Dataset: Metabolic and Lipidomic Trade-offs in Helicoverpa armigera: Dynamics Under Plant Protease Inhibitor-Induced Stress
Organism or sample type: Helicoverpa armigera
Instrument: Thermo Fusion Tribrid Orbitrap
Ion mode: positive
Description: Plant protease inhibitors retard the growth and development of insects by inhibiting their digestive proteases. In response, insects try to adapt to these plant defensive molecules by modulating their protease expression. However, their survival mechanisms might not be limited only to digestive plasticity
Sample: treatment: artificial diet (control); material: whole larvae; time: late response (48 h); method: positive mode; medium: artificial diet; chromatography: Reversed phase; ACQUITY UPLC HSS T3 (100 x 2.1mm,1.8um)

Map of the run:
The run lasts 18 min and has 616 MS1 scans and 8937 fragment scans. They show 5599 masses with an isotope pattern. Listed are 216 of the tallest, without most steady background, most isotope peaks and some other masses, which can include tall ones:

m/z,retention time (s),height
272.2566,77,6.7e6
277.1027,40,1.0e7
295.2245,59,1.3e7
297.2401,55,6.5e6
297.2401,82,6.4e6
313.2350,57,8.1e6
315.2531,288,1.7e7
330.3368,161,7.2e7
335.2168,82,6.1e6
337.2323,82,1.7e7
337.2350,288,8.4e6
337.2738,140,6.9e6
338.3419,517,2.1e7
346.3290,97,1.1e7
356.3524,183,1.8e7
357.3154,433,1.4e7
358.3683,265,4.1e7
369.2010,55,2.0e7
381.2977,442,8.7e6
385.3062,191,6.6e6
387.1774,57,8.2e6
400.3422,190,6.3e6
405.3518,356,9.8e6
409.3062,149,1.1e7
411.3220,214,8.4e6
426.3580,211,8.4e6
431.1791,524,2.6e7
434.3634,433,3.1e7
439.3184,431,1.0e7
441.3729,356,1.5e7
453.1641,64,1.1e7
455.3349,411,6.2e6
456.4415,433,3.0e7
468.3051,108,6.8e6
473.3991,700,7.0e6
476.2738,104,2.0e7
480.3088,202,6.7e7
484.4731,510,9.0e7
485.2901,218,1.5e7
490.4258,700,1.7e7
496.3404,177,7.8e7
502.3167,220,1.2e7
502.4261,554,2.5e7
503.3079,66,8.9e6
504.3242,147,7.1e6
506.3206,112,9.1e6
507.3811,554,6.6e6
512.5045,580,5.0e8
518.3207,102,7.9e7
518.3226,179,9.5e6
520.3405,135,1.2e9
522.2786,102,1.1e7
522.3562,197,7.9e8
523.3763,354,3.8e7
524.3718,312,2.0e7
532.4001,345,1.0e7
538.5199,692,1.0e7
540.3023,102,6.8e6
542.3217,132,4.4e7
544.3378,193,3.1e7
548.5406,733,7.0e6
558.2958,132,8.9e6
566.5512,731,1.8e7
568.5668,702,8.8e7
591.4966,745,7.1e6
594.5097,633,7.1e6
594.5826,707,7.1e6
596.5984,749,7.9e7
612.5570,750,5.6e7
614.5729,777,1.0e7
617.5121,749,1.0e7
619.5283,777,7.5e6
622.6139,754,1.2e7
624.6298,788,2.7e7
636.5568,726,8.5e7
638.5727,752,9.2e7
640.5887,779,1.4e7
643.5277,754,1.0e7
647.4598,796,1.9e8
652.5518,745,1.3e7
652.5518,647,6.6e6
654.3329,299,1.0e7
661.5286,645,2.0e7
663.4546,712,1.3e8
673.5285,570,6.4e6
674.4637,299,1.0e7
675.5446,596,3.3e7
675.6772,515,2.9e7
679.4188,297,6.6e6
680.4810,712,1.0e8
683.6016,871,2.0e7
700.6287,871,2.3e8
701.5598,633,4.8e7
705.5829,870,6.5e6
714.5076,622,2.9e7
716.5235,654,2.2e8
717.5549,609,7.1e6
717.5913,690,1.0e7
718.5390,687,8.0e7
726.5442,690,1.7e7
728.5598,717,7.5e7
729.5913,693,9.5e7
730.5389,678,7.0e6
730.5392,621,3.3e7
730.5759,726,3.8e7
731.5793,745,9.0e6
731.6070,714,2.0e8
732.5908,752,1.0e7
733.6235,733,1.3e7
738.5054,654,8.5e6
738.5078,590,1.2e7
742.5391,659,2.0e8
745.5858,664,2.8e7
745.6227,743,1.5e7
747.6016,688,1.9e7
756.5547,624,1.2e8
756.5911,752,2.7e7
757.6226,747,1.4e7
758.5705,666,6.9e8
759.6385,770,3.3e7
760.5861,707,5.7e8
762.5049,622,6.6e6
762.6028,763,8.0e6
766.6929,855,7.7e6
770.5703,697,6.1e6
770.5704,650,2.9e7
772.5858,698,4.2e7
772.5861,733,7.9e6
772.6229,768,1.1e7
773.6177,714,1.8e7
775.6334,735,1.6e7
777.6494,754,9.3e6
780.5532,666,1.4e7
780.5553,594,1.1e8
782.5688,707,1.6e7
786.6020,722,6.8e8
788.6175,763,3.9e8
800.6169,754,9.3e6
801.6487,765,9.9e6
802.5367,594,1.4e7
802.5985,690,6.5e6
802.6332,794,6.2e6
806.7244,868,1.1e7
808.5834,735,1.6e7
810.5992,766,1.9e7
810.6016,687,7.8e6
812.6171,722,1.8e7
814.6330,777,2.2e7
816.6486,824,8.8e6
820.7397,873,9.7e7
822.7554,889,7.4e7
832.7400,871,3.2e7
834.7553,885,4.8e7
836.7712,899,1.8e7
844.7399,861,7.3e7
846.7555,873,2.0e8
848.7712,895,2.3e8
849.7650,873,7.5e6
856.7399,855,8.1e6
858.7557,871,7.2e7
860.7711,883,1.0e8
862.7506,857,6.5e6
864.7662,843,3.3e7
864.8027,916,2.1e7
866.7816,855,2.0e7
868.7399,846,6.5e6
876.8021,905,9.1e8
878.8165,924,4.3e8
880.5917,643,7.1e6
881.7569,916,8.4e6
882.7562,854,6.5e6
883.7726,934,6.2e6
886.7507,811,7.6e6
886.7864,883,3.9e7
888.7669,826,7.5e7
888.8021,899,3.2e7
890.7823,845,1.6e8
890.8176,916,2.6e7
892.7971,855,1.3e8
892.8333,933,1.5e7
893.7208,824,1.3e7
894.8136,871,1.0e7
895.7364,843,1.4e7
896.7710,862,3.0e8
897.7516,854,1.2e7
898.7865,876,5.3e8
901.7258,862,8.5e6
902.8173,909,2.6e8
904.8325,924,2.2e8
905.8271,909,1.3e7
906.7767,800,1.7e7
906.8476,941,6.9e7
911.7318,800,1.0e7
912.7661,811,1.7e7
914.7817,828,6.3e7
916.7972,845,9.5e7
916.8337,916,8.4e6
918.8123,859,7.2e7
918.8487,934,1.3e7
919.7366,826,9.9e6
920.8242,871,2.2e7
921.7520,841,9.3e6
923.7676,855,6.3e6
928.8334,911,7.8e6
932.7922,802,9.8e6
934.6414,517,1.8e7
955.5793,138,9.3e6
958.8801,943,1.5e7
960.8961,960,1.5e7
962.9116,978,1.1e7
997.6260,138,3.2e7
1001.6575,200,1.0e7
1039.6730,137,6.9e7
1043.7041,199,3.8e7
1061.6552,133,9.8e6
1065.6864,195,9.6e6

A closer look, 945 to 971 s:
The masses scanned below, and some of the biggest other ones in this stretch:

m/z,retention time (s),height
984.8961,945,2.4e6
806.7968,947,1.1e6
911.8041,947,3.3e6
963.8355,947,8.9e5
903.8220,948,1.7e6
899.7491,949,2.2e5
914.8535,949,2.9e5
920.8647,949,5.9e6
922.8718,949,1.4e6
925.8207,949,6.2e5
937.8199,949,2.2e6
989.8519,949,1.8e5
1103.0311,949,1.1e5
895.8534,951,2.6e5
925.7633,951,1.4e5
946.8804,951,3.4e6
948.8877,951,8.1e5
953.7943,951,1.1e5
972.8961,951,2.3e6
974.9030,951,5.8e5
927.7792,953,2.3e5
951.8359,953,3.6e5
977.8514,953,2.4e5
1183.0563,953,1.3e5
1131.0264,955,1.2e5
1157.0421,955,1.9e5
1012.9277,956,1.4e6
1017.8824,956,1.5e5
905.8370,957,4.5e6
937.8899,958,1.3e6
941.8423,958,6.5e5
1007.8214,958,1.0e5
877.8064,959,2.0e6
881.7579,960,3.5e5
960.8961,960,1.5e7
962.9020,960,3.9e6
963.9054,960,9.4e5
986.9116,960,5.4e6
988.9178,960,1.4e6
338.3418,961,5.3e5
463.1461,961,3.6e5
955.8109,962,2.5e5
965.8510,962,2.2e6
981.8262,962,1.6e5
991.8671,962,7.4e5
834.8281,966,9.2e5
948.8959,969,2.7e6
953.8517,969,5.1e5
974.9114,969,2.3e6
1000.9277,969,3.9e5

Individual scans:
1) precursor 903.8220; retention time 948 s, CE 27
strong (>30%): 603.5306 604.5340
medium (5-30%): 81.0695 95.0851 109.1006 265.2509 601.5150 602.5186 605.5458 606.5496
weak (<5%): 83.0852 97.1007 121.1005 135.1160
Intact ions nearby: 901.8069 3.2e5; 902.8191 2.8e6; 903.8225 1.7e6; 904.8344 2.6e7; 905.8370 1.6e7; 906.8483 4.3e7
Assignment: Composition C57H108NO6+; not identified further. What was isolated is the M+1 isotope of that ion.

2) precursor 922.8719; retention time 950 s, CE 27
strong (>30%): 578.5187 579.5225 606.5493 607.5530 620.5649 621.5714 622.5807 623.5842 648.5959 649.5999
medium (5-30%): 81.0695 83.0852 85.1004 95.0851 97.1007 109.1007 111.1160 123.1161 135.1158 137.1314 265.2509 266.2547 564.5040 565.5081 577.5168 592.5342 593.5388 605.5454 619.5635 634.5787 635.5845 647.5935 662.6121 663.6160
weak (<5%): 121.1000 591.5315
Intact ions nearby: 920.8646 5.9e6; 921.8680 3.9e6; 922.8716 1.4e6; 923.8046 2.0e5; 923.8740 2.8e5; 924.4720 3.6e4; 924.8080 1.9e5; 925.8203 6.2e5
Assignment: Composition C58H114NO6+; not identified further. What was isolated is the M+2 isotope of that ion.

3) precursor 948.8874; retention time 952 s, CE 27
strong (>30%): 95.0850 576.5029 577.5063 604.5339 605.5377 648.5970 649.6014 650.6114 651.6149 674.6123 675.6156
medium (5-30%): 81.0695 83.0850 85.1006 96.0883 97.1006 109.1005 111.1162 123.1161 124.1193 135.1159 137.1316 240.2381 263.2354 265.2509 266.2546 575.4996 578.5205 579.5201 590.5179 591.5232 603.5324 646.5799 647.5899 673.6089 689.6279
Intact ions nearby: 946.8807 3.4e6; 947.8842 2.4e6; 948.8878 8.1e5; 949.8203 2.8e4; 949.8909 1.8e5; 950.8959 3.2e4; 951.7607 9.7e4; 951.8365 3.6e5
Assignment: Composition C60H116NO6+; not identified further. What was isolated is the M+2 isotope of that ion.

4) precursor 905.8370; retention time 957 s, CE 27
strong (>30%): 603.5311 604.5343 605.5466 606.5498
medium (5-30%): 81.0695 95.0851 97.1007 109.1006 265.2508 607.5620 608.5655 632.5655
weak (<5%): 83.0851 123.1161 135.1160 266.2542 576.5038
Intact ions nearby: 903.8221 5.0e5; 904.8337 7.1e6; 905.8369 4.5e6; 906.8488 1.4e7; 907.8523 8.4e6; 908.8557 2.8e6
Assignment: Composition C57H110NO6+; not identified further. What was isolated is the M+1 isotope of that ion.

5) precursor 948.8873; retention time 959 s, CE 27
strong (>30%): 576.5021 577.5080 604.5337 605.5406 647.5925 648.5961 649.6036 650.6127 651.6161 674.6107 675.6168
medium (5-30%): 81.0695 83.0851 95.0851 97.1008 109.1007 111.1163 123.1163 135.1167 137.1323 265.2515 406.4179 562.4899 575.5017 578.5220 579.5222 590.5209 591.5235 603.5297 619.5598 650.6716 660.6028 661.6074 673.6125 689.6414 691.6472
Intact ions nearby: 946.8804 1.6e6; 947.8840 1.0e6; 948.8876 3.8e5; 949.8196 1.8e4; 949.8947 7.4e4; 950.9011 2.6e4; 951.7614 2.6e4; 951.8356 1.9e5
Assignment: Composition C60H116NO6+; not identified further. What was isolated is the M+2 isotope of that ion.

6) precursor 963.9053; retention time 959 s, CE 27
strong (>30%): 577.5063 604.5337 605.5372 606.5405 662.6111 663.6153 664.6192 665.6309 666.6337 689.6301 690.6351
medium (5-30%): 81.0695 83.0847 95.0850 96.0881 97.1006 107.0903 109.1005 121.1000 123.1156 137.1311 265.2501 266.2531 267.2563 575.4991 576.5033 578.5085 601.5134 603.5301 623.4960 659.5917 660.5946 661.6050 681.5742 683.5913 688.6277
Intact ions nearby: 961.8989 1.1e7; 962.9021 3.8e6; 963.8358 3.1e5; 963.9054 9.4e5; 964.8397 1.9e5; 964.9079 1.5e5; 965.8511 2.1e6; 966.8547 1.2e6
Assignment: Composition C60H119N2O6+; not identified further. Another ion of the same compound would help confirm this.

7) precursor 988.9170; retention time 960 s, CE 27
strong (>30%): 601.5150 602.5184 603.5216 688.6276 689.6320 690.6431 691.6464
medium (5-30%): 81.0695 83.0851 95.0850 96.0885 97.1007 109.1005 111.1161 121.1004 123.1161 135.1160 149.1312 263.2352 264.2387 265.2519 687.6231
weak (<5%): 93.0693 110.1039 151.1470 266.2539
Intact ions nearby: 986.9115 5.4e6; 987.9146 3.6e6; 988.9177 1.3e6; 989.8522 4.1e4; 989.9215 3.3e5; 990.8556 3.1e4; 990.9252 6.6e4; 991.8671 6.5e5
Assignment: Composition C63H120NO6+; not identified further. What was isolated is the M+2 isotope of that ion.

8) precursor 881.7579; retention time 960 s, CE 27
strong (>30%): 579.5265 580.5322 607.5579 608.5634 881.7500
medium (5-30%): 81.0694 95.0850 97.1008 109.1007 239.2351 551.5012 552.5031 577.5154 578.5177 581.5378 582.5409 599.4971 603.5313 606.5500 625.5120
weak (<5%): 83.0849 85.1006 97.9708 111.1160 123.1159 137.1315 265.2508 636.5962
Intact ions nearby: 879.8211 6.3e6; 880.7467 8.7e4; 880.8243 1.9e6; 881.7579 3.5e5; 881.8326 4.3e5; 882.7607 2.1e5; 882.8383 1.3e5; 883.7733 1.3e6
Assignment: Composition C55H102NaO6+; not identified further. This scan alone may not settle the call. The spectrum may be mixed.

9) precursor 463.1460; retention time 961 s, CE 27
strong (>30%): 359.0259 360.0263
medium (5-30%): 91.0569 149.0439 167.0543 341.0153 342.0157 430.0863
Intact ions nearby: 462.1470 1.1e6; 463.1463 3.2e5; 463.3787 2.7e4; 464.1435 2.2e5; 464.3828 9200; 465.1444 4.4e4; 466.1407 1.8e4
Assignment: Reads as siloxane background ion. This scan alone may not settle the call.

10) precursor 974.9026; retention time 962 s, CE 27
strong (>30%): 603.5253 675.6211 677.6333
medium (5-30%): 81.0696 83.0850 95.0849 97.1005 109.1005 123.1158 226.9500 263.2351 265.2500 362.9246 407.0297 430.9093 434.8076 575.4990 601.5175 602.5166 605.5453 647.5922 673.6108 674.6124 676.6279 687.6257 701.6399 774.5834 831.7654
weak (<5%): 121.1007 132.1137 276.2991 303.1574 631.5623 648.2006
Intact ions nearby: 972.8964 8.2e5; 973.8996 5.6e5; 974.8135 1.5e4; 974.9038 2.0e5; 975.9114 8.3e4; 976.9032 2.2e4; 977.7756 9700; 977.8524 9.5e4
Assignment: Composition C62H118NO6+; not identified further. What was isolated is the M+2 isotope of that ion.

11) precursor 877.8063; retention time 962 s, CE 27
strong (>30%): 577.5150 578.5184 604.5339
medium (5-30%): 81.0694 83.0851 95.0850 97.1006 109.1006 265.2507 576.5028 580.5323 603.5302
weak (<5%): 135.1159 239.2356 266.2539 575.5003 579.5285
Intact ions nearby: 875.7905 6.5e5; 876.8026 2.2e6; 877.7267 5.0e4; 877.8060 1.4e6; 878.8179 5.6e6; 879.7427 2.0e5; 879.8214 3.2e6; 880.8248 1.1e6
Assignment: Composition C55H106NO6+; not identified further. What was isolated is the M+1 isotope of that ion.

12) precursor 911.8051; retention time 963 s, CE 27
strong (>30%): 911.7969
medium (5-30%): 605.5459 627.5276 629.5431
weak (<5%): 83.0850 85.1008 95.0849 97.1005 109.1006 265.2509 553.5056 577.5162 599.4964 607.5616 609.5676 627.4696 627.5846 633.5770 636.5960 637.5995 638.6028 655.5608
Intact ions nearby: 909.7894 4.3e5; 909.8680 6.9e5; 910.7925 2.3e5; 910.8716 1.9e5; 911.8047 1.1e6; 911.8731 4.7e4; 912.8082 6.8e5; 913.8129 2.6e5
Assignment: Likely formula C57H108O6 ([M+Na]+, ion C57H108NaO6+). Likely class: Glycerolipids.

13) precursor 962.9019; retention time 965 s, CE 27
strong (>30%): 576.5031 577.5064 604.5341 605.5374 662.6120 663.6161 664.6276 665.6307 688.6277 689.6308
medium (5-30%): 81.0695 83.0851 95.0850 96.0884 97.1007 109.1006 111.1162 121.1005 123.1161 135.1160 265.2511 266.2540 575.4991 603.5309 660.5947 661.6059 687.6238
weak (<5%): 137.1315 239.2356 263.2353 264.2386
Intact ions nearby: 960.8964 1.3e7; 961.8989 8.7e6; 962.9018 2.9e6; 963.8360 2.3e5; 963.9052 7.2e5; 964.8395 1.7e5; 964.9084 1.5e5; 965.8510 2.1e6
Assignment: Composition C61H118NO6+; not identified further. What was isolated is the M+2 isotope of that ion.

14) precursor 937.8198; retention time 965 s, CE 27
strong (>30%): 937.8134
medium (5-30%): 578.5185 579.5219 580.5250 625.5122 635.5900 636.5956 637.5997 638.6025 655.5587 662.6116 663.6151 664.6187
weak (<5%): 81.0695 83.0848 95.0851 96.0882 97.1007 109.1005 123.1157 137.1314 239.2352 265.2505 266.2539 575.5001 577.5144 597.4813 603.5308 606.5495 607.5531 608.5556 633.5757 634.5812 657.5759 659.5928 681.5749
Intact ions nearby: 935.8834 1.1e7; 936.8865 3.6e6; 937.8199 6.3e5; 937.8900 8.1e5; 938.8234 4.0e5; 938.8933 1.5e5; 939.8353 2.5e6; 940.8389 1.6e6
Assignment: Ion formula probably C59H110NaO6+. The spectrum may be mixed.

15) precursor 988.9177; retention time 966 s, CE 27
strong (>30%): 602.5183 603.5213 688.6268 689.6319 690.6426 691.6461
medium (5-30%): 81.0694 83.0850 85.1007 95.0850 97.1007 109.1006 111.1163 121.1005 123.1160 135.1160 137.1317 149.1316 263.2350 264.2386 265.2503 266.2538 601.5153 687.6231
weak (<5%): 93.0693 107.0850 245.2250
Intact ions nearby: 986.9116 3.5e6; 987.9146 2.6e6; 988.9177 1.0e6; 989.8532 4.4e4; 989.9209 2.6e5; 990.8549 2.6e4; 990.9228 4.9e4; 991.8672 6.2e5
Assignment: Composition C63H120NO6+; not identified further. What was isolated is the M+2 isotope of that ion.

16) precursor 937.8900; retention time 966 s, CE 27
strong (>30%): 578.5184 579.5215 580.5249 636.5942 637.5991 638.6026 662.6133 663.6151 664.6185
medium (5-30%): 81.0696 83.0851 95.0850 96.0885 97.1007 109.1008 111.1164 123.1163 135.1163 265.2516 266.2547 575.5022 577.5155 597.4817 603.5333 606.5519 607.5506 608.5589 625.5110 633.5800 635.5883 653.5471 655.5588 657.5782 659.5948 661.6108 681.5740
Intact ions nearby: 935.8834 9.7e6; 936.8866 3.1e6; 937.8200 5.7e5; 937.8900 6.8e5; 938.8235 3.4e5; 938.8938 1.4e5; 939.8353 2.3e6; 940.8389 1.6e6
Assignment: Composition C58H117N2O6+; not identified further. Another ion of the same compound would help confirm this.

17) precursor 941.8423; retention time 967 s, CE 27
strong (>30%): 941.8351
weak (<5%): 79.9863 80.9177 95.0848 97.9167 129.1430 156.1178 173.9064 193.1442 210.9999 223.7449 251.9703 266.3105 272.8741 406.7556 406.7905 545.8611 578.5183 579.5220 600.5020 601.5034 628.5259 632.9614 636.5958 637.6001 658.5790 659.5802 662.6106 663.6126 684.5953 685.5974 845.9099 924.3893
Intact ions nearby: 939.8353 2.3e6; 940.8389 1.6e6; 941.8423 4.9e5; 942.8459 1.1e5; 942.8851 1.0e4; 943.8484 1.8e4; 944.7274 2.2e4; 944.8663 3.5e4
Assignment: Composition C59H112NaO6+; not identified further. What was isolated is the M+2 isotope of that ion.

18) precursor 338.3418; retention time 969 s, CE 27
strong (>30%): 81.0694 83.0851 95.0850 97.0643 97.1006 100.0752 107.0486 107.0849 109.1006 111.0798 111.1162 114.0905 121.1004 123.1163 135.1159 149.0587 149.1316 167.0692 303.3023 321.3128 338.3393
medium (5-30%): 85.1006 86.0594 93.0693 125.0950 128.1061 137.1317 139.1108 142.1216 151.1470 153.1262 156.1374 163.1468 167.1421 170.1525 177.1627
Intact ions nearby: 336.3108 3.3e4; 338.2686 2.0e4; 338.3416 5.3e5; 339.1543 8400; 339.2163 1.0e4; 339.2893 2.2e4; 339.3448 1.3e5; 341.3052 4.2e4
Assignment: Precursor loses NH3 to 321.3128, H2O + NH3 to 303.3023. Likely formula C22H43NO ([M+H]+, ion C22H44NO+). Likely class: Fatty Acyls.

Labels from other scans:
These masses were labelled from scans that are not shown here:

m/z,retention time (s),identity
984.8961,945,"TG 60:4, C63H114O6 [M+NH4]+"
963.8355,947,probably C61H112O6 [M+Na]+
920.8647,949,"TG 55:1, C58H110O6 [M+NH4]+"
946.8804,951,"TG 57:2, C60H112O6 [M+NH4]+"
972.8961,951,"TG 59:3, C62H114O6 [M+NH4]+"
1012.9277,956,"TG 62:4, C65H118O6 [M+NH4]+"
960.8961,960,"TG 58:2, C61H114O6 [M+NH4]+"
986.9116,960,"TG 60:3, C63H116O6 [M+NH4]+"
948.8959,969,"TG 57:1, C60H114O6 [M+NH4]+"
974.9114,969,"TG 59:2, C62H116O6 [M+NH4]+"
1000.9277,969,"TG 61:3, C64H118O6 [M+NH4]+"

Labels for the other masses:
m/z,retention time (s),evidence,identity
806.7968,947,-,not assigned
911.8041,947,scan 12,probably C57H108O6 [M+Na]+
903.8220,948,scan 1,perhaps an isotope peak of C57H108NO6+
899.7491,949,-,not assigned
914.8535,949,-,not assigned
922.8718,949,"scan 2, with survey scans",probably an isotope peak of 920.8647
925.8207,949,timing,probably [M+Na]+ of the molecule that gives 920.8647 (TG 55:1)
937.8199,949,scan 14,tentatively C59H110NaO6+ (the spectrum may be mixed)
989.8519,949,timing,probably [M+Na]+ of the molecule that gives 984.8961 (TG 60:4)
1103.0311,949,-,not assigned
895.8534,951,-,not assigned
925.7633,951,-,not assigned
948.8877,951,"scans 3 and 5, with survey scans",probably an isotope peak of 946.8804
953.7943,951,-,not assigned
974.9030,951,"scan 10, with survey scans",probably an isotope peak of 972.8961
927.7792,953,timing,probably [M+K]+ of the molecule that gives 911.8041 (C57H108O6)
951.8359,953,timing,probably [M+Na]+ of the molecule that gives 946.8804 (TG 57:2)
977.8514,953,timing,probably [M+Na]+ of the molecule that gives 972.8961 (TG 59:3)
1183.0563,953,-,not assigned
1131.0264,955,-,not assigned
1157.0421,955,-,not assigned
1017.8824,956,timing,probably [M+Na]+ of the molecule that gives 1012.9277 (TG 62:4)
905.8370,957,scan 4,perhaps an isotope peak of C57H110NO6+
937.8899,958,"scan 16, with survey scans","probably an isotope peak of 934.8804, and not the ion that its scan alone suggests"
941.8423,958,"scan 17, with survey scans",probably an isotope peak of 939.8353
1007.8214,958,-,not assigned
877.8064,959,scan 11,perhaps an isotope peak of C55H106NO6+
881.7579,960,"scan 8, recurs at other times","probably C55H102NaO6+ (the spectrum may be mixed) (perhaps background, or a peak's tail)"
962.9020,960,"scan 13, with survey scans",probably an isotope peak of 960.8961
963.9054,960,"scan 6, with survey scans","probably an isotope peak of 960.8961, and not the ion that its scan alone suggests"
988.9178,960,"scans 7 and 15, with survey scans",probably an isotope peak of 986.9116
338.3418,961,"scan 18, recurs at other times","probably C22H43NO [M+H]+ (perhaps background, or a peak's tail)"
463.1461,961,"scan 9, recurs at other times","probably a siloxane background ion (perhaps background, or a peak's tail)"
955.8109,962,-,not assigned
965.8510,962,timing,probably [M+Na]+ of the molecule that gives 960.8961 (TG 58:2)
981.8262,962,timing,probably [M+K]+ of the molecule that gives 960.8961 (TG 58:2)
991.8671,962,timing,probably [M+Na]+ of the molecule that gives 986.9116 (TG 60:3)
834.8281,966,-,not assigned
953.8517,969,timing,probably [M+Na]+ of the molecule that gives 948.8959 (TG 57:1)

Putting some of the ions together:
- At 945 s, 2 masses probably come from one molecule, TG 60:4 (C63H114O6): 984.8961 [M+NH4]+ and 989.8519 [M+Na]+.
- At 947 s, 2 masses probably come from one molecule, C57H108O6: 911.8041 [M+Na]+ and 927.7792 [M+K]+.
- At 949 s, 2 masses probably come from one molecule, TG 55:1 (C58H110O6): 920.8647 [M+NH4]+ and 925.8207 [M+Na]+.
- At 951 s, 2 masses probably come from one molecule, TG 57:2 (C60H112O6): 946.8804 [M+NH4]+ and 951.8359 [M+Na]+.
- At 951 s, 2 masses probably come from one molecule, TG 59:3 (C62H114O6): 972.8961 [M+NH4]+ and 977.8514 [M+Na]+.
- At 956 s, 2 masses probably come from one molecule, TG 62:4 (C65H118O6): 1012.9277 [M+NH4]+ and 1017.8824 [M+Na]+.
- At 960 s, 3 masses probably come from one molecule, TG 58:2 (C61H114O6): 960.8961 [M+NH4]+, 965.8510 [M+Na]+ and 981.8262 [M+K]+.
- At 960 s, 2 masses probably come from one molecule, TG 60:3 (C63H116O6): 986.9116 [M+NH4]+ and 991.8671 [M+Na]+.
- At 969 s, 2 masses probably come from one molecule, TG 57:1 (C60H114O6): 948.8959 [M+NH4]+ and 953.8517 [M+Na]+.